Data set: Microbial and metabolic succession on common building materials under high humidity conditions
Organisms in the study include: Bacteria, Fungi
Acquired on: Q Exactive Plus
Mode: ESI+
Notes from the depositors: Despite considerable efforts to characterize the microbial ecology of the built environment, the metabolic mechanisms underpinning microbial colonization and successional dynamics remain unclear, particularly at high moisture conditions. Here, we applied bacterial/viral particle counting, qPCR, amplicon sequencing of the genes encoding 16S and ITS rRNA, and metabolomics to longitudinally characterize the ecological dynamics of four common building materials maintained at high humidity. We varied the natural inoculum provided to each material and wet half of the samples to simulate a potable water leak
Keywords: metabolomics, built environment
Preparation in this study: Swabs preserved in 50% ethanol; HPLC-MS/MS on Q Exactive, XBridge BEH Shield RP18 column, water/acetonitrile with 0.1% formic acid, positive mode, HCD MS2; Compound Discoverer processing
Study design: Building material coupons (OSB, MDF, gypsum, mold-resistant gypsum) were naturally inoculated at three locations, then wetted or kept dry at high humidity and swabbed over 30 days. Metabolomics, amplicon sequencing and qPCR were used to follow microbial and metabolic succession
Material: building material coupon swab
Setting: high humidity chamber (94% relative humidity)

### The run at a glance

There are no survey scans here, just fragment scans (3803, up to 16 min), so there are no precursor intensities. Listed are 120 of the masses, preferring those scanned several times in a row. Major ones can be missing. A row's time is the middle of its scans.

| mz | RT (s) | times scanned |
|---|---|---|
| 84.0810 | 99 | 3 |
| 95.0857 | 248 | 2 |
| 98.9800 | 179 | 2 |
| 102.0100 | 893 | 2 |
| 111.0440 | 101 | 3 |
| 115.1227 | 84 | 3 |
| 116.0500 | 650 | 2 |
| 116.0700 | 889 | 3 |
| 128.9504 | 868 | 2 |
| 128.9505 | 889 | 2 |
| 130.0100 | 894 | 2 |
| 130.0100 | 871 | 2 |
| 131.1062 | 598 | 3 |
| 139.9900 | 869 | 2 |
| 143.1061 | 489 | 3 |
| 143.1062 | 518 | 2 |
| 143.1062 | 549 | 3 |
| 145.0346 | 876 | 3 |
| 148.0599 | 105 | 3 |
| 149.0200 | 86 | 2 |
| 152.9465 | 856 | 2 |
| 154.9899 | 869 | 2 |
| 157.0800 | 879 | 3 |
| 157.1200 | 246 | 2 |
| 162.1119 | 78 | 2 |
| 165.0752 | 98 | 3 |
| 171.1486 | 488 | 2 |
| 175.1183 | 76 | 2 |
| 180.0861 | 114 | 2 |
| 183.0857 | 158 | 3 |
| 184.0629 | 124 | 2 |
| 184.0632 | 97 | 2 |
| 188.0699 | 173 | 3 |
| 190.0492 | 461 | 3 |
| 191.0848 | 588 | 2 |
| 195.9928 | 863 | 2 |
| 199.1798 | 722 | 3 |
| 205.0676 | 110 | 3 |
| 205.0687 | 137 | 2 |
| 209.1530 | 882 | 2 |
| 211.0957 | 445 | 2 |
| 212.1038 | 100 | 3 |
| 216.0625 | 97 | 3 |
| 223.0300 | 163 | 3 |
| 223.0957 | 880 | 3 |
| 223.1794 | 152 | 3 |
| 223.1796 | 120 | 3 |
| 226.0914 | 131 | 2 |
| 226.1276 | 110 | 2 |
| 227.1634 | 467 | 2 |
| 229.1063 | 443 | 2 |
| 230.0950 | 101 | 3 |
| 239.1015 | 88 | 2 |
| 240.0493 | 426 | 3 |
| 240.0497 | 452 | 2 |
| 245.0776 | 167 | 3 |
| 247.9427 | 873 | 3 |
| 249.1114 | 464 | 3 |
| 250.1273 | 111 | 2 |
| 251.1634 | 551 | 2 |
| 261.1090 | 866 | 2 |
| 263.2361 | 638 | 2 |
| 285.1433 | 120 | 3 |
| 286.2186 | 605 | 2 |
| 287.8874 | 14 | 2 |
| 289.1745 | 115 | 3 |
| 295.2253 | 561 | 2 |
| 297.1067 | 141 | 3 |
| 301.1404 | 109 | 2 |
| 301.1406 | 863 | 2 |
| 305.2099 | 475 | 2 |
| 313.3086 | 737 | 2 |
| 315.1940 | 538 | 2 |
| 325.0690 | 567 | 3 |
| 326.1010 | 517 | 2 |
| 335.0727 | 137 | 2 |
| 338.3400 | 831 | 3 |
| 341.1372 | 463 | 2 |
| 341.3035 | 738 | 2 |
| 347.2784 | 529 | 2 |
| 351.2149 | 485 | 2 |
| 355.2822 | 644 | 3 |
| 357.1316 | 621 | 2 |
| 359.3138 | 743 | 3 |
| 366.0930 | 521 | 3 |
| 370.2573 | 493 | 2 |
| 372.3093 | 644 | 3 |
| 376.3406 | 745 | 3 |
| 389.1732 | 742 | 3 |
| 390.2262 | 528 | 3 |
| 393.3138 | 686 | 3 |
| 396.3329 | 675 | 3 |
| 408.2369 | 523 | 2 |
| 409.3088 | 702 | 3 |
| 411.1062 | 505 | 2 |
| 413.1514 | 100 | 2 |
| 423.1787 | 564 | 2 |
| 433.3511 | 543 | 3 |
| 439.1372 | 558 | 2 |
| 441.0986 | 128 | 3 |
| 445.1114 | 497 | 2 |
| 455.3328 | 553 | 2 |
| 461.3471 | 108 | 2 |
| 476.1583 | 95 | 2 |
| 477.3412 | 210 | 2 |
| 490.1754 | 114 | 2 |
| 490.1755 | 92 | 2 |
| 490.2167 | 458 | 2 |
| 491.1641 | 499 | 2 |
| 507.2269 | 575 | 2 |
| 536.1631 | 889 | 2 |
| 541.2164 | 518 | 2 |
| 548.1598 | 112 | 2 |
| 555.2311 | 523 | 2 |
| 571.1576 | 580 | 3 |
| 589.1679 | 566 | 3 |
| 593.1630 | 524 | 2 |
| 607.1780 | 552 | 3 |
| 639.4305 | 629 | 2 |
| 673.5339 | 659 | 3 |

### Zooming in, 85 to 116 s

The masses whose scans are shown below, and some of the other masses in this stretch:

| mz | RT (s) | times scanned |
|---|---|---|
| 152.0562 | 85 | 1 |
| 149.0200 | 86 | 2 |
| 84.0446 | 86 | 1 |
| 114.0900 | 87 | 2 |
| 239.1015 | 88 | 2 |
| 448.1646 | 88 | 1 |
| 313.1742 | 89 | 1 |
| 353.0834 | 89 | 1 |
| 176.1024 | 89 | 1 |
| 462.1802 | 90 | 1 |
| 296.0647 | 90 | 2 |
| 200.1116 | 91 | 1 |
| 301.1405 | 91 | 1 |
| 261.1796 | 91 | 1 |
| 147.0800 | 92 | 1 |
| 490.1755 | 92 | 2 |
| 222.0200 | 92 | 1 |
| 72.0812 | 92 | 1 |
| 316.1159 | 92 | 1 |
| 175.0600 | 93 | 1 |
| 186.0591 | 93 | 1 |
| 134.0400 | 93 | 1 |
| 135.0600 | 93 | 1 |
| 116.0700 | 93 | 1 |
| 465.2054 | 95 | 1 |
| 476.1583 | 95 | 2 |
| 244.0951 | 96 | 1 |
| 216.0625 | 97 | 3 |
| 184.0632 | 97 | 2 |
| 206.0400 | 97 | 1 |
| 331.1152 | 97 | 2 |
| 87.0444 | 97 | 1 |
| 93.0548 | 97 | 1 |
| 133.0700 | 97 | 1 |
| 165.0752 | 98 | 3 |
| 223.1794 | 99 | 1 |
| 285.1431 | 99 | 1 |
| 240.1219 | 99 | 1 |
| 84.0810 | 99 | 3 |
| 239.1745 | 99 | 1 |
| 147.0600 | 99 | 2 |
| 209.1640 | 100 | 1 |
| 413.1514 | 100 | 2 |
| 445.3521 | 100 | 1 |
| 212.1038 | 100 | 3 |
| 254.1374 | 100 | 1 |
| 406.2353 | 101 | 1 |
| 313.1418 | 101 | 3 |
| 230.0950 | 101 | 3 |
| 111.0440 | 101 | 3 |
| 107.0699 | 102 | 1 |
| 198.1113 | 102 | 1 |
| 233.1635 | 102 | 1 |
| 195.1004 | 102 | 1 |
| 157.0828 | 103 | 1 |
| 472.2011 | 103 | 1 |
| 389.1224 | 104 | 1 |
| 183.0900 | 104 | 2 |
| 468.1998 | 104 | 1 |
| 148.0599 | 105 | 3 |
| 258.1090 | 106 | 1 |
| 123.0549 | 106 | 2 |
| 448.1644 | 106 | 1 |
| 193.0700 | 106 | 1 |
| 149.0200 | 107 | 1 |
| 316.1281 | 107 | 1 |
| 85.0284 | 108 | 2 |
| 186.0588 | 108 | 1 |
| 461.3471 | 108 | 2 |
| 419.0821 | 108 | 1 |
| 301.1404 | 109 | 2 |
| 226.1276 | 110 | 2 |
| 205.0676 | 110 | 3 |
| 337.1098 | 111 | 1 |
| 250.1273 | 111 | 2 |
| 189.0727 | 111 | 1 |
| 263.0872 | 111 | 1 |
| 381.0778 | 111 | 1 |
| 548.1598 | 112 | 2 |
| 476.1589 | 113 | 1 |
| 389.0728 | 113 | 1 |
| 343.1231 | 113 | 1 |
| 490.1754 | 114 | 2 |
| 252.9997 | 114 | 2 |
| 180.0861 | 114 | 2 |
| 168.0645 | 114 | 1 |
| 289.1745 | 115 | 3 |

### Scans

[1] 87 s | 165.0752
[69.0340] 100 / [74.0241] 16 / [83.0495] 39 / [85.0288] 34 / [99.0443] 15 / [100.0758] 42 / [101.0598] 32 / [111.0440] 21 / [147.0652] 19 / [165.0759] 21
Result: Ion formula C6H13O5+; adduct and structure open. Estimated probability 1.00.
Peak formulas, by exact mass:
- 69.0340 C4H5O+
- 83.0495 C5H7O+
- 85.0288 C4H5O2+
- 99.0443 C5H7O2+
- 101.0598 C5H9O2+
- 111.0440 C6H7O2+
- 147.0652 C6H11O4+
- 165.0759 C6H13O5+ precursor

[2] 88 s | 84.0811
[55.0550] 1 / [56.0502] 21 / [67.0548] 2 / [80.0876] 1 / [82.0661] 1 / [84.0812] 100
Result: Ion formula C5H10N+; adduct and structure open. Estimated probability 1.00.
Peak formulas, by exact mass:
- 56.0502 C3H6N+
- 67.0548 C5H7+
- 84.0812 C5H10N+ precursor
Structure candidates, most likely first:
- 0.26 Prolinol, OCC1CCCN1 as [M+H-H2O]+
- 0.10 piperidin-3-ol, OC1CCCNC1 as [M+H-H2O]+
- 0.05 Tetrahydropyridine, C1=CNCCC1 as [M+H]+
- 0.59 not listed

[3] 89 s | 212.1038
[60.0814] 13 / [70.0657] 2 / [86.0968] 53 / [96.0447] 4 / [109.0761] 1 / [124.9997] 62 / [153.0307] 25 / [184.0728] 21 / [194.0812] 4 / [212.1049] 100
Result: Likely 2-[ethoxy(hydroxy)phosphoryl]oxyethyl-trimethylazanium, CCOP(=O)(O)OCC[N+](C)(C)C (C7H19NO4P, [M]+). Estimated probability 0.78.
Peak formulas, by exact mass:
- 60.0814 C3H10N+ protonated trimethylamine
- 86.0968 C5H12N+
- 96.0447 C5H6NO+
- 124.9997 C2H6O4P+
- 153.0307 C4H10O4P+
- 184.0728 C5H15NO4P+ phosphocholine head group
- 212.1049 C7H19NO4P+ precursor
Structure candidates for C7H19NO4P [M]+, most likely first:
- 0.78 2-[ethoxy(hydroxy)phosphoryl]oxyethyl-trimethylazanium, CCOP(=O)(O)OCC[N+](C)(C)C
- 0.22 not listed

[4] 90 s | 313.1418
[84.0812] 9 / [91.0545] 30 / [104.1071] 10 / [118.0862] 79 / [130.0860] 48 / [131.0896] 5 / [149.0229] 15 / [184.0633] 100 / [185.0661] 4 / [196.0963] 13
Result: Ion formula C19H21O4+; adduct and structure open. A better scan would help confirm this. Some main peaks are unassigned, so the spectrum may be mixed.

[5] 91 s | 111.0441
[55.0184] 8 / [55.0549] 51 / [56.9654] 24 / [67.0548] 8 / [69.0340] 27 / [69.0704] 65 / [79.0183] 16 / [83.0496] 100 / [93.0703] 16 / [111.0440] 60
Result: Ion C6H7O2+, likely [M+H]+ of C6H6O2; structure open. Estimated probability 0.80.
Peak formulas, by exact mass:
- 55.0184 C3H3O+
- 55.0549 C4H7+
- 67.0548 C5H7+
- 69.0340 C4H5O+
- 79.0183 C5H3O+
- 83.0496 C5H7O+
- 111.0440 C6H7O2+ precursor
Structure candidates for C6H6O2 [M+H]+, most likely first:
- 0.03 Hydroquinone, Oc1ccc(O)cc1
- 0.03 Resorcinol, Oc1cccc(O)c1
- 0.03 Catechol, Oc1ccccc1O
- 0.03 methyl (E)-pent-2-en-4-ynoate, C#CC=CC(=O)OC
- 0.88 not listed

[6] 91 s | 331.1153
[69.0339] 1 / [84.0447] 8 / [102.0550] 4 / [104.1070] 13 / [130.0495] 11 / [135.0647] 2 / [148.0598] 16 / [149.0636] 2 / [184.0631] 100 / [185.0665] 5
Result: By mass alone: 130.0495 C5H8NO3+, 104.1070 C5H14NO+, 84.0447 C4H6NO+.

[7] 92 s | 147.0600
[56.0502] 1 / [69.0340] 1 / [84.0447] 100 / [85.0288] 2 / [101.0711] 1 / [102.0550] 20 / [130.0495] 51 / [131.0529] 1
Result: By mass alone: 84.0447 C4H6NO+. Often a marker: 84.0447 (glutamate or glutamine fragment); isomers are possible.

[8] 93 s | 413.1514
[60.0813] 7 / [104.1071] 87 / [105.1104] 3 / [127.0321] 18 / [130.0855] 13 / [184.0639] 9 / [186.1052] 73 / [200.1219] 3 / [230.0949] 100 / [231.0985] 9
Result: Tentative composition C16H26N2NaO9+. This ion alone may not settle the call. Estimated probability 0.52.
Peak formulas, by exact mass:
- 60.0813 C3H10N+
- 104.1071 C5H14NO+
- 130.0855 C6H12NO2+

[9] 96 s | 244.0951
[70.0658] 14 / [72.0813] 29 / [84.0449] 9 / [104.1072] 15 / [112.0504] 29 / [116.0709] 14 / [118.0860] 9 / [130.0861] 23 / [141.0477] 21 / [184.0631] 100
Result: By mass alone: 118.0860 C5H12NO2+, 116.0709 C5H10NO2+, 104.1072 C5H14NO+, 84.0449 C4H6NO+, 72.0813 C4H10N+, 70.0658 C4H8N+.

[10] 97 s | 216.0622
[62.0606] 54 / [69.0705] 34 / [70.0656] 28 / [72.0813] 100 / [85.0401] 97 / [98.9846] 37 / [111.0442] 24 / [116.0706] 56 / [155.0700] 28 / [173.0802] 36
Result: Tentatively glycerol-3-phosphoethanolamine, NCCOP(=O)(O)OCC(O)CO (C5H14NO6P, [M+H]+). Estimated probability 0.66.
Peak formulas, by exact mass:
- 62.0606 C2H8NO+
- 69.0705 C5H9+
- 70.0656 C4H8N+
- 72.0813 C4H10N+
- 98.9846 H4O4P+
- 116.0706 C5H10NO2+
Structure candidates for C5H14NO6P [M+H]+, most likely first:
- 0.66 glycerol-3-phosphoethanolamine, NCCOP(=O)(O)OCC(O)CO
- 0.34 not listed

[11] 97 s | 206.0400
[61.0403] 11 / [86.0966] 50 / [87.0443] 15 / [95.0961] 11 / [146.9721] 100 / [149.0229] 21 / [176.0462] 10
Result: No annotation.

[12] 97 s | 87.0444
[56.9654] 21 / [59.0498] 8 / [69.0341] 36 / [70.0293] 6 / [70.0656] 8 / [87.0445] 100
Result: Precursor loses H2O to 69.0341, CO to 59.0498. By mass alone: 69.0341 C4H5O+, 59.0498 C3H7O+.

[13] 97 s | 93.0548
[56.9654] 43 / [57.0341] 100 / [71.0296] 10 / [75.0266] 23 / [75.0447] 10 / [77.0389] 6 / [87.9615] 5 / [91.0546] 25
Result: Ion formula C3H9O3+; adduct and structure open. A better scan would help confirm this.

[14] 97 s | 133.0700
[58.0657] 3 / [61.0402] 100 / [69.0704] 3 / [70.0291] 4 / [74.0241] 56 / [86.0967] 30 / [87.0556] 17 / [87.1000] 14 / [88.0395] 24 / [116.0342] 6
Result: Unknown.

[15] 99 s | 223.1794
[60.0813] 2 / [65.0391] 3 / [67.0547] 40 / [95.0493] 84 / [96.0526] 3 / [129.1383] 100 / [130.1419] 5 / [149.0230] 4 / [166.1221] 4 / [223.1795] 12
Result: Ion formula C13H23N2O+; adduct and structure open. Estimated probability 0.99.
Peak formulas, by exact mass:
- 67.0547 C5H7+
- 95.0493 C6H7O+
- 129.1383 C7H17N2+
- 166.1221 C10H16NO+
- 223.1795 C13H23N2O+ precursor

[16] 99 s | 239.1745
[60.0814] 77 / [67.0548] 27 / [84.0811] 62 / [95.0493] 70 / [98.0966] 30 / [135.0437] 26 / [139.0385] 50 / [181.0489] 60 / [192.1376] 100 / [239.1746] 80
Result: Tentative composition C13H23N2O2+. Estimated probability 0.76.
Peak formulas, by exact mass:
- 60.0814 C3H10N+
- 67.0548 C5H7+
- 84.0811 C5H10N+
- 95.0493 C6H7O+
- 98.0966 C6H12N+
- 192.1376 C12H18NO+
- 239.1746 C13H23N2O2+ precursor

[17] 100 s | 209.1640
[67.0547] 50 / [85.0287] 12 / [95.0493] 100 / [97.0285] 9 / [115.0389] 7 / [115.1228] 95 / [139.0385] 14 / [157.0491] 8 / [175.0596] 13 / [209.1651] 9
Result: Ion C12H21N2O+, likely [M+H]+ of C12H20N2O; structure open. Estimated probability 0.95.
Peak formulas, by exact mass:
- 67.0547 C5H7+
- 95.0493 C6H7O+
- 115.1228 C6H15N2+
- 209.1651 C12H21N2O+ precursor
Structure candidates for C12H20N2O [M+H]+, most likely first:
- 0.14 1-(2,6-dimethylpiperazin-1-yl)hexa-2,4-dien-1-one, CC=CC=CC(=O)N1C(C)CNCC1C
- 0.11 1-[(2R,5S)-2,5-dimethylpiperazin-1-yl]hexa-2,4-dien-1-one, CC=CC=CC(=O)N1CC(C)NCC1C
- 0.04 1-(3,5-dimethylpiperazin-1-yl)hexa-2,4-dien-1-one, CC=CC=CC(=O)N1CC(C)NC(C)C1
- 0.71 not listed

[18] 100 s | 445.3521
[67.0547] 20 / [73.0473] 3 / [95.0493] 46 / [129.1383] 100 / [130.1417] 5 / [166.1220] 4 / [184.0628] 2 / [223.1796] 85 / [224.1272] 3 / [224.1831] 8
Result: Ion formula C26H45N4O2+; adduct and structure open. Estimated probability 0.98.
Peak formulas, by exact mass:
- 67.0547 C5H7+
- 95.0493 C6H7O+
- 129.1383 C7H17N2+
- 223.1796 C13H23N2O+

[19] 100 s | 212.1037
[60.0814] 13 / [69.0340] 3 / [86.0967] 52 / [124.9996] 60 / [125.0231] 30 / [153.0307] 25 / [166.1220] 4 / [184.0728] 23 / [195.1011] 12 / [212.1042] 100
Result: Ion formula C7H19NO4P+; adduct and structure open. Estimated probability 0.94.
Peak formulas, by exact mass:
- 60.0814 C3H10N+
- 69.0340 C4H5O+
- 86.0967 C5H12N+
- 124.9996 C2H6O4P+
- 153.0307 C4H10O4P+
- 184.0728 C5H15NO4P+
- 212.1042 C7H19NO4P+ precursor

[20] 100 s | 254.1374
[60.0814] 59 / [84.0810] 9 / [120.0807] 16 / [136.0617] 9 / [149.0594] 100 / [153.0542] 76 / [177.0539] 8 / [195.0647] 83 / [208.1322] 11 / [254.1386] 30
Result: Ion formula C13H20NO4+; adduct and structure open. Estimated probability 0.99. Class: Carboxylic acids and derivatives.
Peak formulas, by exact mass:
- 60.0814 C3H10N+
- 84.0810 C5H10N+
- 120.0807 C8H10N+
- 149.0594 C9H9O2+
- 153.0542 C8H9O3+
- 177.0539 C10H9O3+
- 195.0647 C10H11O4+
- 208.1322 C12H18NO2+
- 254.1386 C13H20NO4+ precursor

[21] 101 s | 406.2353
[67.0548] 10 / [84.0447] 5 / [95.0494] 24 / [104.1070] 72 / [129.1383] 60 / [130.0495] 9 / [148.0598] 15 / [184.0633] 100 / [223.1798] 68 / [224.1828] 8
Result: Formula candidates: C18H36N3O5S+, score 0.13. By mass alone: 130.0495 C5H8NO3+, 129.1383 C7H17N2+, 104.1070 C5H14NO+, 95.0494 C6H7O+, 67.0548 C5H7+. Often a marker: 104.1070 (choline); isomers are possible.

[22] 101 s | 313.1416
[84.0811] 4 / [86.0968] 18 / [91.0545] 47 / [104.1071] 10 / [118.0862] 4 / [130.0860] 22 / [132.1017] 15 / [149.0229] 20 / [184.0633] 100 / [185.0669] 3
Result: Formula candidates: C14H22ClN4O2+, score 0.08. By mass alone: 104.1071 C5H14NO+, 91.0545 C7H7+, 86.0968 C5H12N+. Often a marker: 91.0545 (benzyl or tropylium), 86.0968 (leucine or isoleucine immonium); isomers are possible.

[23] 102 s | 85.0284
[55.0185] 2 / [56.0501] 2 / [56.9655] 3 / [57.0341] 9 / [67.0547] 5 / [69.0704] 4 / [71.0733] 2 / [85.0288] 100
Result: Ion formula C4H5O2+; adduct and structure open. A better scan would help confirm this.

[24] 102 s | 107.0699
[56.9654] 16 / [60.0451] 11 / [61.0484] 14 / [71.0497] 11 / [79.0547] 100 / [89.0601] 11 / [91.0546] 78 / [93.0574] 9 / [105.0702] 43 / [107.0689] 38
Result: Ion formula C4H11O3+; adduct and structure open. Some main peaks are unassigned, so the spectrum may be mixed.

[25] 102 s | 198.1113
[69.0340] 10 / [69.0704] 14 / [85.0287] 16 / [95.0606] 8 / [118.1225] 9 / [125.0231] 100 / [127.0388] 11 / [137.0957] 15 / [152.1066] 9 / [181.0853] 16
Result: Tentative composition C10H16NO3+. Estimated probability 0.86.
Peak formulas, by exact mass:
- 69.0340 C4H5O+
- 69.0704 C5H9+
- 85.0287 C4H5O2+
- 125.0231 C6H5O3+
- 127.0388 C6H7O3+
- 137.0957 C9H13O+
- 152.1066 C9H14NO+
- 181.0853 C10H13O3+

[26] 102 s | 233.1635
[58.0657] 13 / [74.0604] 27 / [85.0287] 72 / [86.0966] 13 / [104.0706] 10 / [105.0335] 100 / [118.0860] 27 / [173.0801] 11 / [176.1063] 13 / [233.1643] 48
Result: Ion C14H21N2O+, likely [M+H]+ of C14H20N2O; structure open. Estimated probability 0.92. Class: Benzene and substituted derivatives.
Peak formulas, by exact mass:
- 58.0657 C3H8N+
- 74.0604 C3H8NO+
- 86.0966 C5H12N+
- 105.0335 C7H5O+
- 176.1063 C11H14NO+
- 233.1643 C14H21N2O+ precursor

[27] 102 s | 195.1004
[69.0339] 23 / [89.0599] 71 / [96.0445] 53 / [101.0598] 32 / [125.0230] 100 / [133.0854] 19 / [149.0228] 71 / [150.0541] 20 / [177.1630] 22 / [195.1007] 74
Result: Ion formula C11H15O3+; adduct and structure open. Estimated probability 0.98.
Peak formulas, by exact mass:
- 69.0339 C4H5O+
- 101.0598 C5H9O2+
- 125.0230 C6H5O3+
- 195.1007 C11H15O3+ precursor

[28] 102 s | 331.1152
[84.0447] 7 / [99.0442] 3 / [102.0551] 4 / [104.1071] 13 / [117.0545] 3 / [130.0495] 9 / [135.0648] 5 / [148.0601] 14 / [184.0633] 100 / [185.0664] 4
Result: By mass alone: 130.0495 C5H8NO3+, 104.1071 C5H14NO+, 84.0447 C4H6NO+.

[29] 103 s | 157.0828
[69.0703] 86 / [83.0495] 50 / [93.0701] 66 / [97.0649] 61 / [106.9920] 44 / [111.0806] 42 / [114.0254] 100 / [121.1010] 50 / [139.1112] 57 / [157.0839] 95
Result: Tentative composition C6H14NaO3+. A better scan would help confirm this. Some main peaks are unassigned, so the spectrum may be mixed.

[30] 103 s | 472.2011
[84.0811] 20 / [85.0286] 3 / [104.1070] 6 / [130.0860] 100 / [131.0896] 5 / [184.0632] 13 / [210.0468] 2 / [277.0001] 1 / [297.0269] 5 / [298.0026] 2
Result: Ion C18H34NO13+, likely [M+H]+ of C18H33NO13; structure open. Estimated probability 0.86.
Peak formulas, by exact mass:
- 84.0811 C5H10N+
- 104.1070 C5H14NO+
- 130.0860 C6H12NO2+

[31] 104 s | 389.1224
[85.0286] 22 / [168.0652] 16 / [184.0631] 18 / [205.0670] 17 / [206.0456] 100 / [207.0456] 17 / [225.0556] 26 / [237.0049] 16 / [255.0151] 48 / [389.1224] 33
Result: By mass alone: 85.0286 C4H5O2+.

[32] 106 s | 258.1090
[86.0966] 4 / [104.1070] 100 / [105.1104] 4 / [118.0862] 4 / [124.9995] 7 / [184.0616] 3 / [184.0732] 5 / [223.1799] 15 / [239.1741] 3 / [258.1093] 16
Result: [M+H]+, C8H20NO6P, C[N+](C)(C)CCOP(=O)([O-])OCC(O)CO, Glycero-3-phosphocholine [level 2]. (Glycerophospholipids).
Peak formulas, by exact mass:
- 86.0966 C5H12N+
- 104.1070 C5H14NO+
- 124.9995 C2H6O4P+
- 184.0732 C5H15NO4P+
- 258.1093 C8H21NO6P+ precursor

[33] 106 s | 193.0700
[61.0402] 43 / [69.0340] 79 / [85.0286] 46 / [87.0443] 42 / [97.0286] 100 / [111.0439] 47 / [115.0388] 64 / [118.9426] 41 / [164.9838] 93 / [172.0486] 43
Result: Ion C7H13O6+, likely [M+H]+ of C7H12O6; structure open. Estimated probability 0.96.
Peak formulas, by exact mass:
- 69.0340 C4H5O+
- 85.0286 C4H5O2+
- 87.0443 C4H7O2+
- 97.0286 C5H5O2+
- 111.0439 C6H7O2+
- 115.0388 C5H7O3+

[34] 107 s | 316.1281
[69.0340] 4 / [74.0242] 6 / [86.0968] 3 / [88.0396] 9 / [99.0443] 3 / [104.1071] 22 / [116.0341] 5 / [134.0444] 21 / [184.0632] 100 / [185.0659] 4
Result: Level 4: C16H17N3O4 | [M+H]+.
Peak formulas, by exact mass:
- 69.0340 C4H5O+
- 74.0242 C2H4NO2+
- 88.0396 C3H6NO2+
- 116.0341 C4H6NO3+
- 134.0444 C4H8NO4+
- 184.0632 C11H8N2O+•

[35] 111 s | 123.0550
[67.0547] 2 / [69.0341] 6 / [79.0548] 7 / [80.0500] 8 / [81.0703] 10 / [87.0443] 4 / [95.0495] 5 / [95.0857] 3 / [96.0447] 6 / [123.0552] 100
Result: Ion formula C6H7N2O+; adduct and structure open.

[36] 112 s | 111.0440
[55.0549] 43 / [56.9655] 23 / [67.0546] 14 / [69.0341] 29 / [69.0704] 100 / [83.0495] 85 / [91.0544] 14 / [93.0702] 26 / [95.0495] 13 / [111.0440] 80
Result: Ion C6H7O2+, likely [M+H]+ of C6H6O2; structure open. Estimated probability 0.75.
Peak formulas, by exact mass:
- 55.0549 C4H7+
- 67.0546 C5H7+
- 69.0341 C4H5O+
- 83.0495 C5H7O+
- 111.0440 C6H7O2+ precursor

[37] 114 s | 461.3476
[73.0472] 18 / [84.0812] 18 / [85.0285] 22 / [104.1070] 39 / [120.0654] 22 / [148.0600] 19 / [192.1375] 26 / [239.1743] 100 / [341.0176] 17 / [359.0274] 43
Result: By mass alone: 120.0654 C4H10NO3+, 104.1070 C5H14NO+, 85.0285 C4H5O2+, 84.0812 C5H10N+. Often a marker: 104.1070 (choline), 84.0812 (lysine or pipecolate immonium); isomers are possible.

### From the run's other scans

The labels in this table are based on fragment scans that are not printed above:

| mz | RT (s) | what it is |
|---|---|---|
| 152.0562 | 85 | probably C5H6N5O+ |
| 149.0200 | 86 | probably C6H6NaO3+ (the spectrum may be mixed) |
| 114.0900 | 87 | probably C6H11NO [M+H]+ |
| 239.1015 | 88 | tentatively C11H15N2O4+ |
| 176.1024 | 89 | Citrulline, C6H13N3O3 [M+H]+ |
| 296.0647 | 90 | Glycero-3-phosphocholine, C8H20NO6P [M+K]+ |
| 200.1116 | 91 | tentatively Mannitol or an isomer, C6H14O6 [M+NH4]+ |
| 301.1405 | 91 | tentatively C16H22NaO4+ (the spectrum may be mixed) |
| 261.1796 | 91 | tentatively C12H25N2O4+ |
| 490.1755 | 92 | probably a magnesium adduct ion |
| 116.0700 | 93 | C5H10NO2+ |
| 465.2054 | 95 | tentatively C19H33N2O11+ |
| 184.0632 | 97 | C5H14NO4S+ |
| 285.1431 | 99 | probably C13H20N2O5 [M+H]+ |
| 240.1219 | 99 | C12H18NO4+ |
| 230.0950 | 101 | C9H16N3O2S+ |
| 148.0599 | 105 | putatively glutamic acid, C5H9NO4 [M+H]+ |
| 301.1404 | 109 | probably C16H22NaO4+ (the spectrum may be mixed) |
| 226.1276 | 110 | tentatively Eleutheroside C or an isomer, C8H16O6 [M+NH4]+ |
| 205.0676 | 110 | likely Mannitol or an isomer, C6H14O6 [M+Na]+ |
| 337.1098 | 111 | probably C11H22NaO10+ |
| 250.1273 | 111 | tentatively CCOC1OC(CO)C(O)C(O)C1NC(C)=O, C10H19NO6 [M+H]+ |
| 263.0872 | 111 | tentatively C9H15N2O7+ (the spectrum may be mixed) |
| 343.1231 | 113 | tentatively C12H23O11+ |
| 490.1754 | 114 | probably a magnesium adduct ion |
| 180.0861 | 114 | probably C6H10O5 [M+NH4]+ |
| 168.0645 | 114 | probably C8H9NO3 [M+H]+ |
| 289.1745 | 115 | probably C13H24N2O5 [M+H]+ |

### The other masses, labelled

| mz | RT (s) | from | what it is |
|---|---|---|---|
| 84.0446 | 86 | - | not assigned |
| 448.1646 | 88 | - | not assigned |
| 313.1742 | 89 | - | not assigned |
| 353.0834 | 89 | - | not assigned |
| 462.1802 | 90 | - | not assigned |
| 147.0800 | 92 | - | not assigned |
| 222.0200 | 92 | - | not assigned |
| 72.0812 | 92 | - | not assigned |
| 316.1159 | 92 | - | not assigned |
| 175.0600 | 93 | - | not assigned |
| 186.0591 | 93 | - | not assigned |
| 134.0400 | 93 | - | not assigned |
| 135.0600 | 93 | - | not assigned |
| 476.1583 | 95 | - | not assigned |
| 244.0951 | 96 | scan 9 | not assigned |
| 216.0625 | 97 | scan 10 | tentatively glycerol-3-phosphoethanolamine, C5H14NO6P [M+H]+ |
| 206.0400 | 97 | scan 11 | not assigned |
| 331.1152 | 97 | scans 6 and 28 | not assigned |
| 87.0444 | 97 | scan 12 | not assigned |
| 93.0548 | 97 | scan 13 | probably C3H9O3+ |
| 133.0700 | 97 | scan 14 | not assigned |
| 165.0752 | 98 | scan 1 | C6H13O5+ |
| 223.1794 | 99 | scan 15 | C13H23N2O+ |
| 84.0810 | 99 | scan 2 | C5H10N+ |
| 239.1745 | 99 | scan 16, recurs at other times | tentatively C13H23N2O2+ (perhaps background, or a peak's tail) |
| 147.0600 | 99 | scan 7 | not assigned |
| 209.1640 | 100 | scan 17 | probably C12H20N2O [M+H]+ |
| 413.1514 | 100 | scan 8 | tentatively C16H26N2NaO9+ |
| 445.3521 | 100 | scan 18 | C26H45N4O2+ |
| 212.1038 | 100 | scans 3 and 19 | likely 2-[ethoxy(hydroxy)phosphoryl]oxyethyl-trimethylazanium, C7H19NO4P [M]+ |
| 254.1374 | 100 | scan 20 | C13H20NO4+ |
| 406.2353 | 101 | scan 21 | not assigned |
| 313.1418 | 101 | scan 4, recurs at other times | probably C19H21O4+ (the spectrum may be mixed) (perhaps background, or a peak's tail) |
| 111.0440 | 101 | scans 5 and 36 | probably C6H6O2 [M+H]+ |
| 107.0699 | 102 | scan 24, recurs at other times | probably C4H11O3+ (the spectrum may be mixed) (perhaps background, or a peak's tail) |
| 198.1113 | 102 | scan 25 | tentatively C10H16NO3+ |
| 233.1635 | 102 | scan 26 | probably C14H20N2O [M+H]+ |
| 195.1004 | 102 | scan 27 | C11H15O3+ |
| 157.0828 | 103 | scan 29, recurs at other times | tentatively C6H14NaO3+ (the spectrum may be mixed) (perhaps background, or a peak's tail) |
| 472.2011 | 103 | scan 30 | probably C18H33NO13 [M+H]+ |
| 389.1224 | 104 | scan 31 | not assigned |
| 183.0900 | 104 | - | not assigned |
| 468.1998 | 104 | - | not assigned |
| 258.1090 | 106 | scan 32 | putatively Glycero-3-phosphocholine, C8H20NO6P [M+H]+ |
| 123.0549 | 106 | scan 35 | probably C6H7N2O+ |
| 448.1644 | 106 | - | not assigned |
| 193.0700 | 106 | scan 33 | probably C7H12O6 [M+H]+ |
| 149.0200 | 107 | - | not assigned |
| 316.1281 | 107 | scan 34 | probably C16H17N3O4 [M+H]+ |
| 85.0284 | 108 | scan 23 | probably C4H5O2+ |
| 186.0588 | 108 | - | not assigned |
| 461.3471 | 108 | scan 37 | not assigned |
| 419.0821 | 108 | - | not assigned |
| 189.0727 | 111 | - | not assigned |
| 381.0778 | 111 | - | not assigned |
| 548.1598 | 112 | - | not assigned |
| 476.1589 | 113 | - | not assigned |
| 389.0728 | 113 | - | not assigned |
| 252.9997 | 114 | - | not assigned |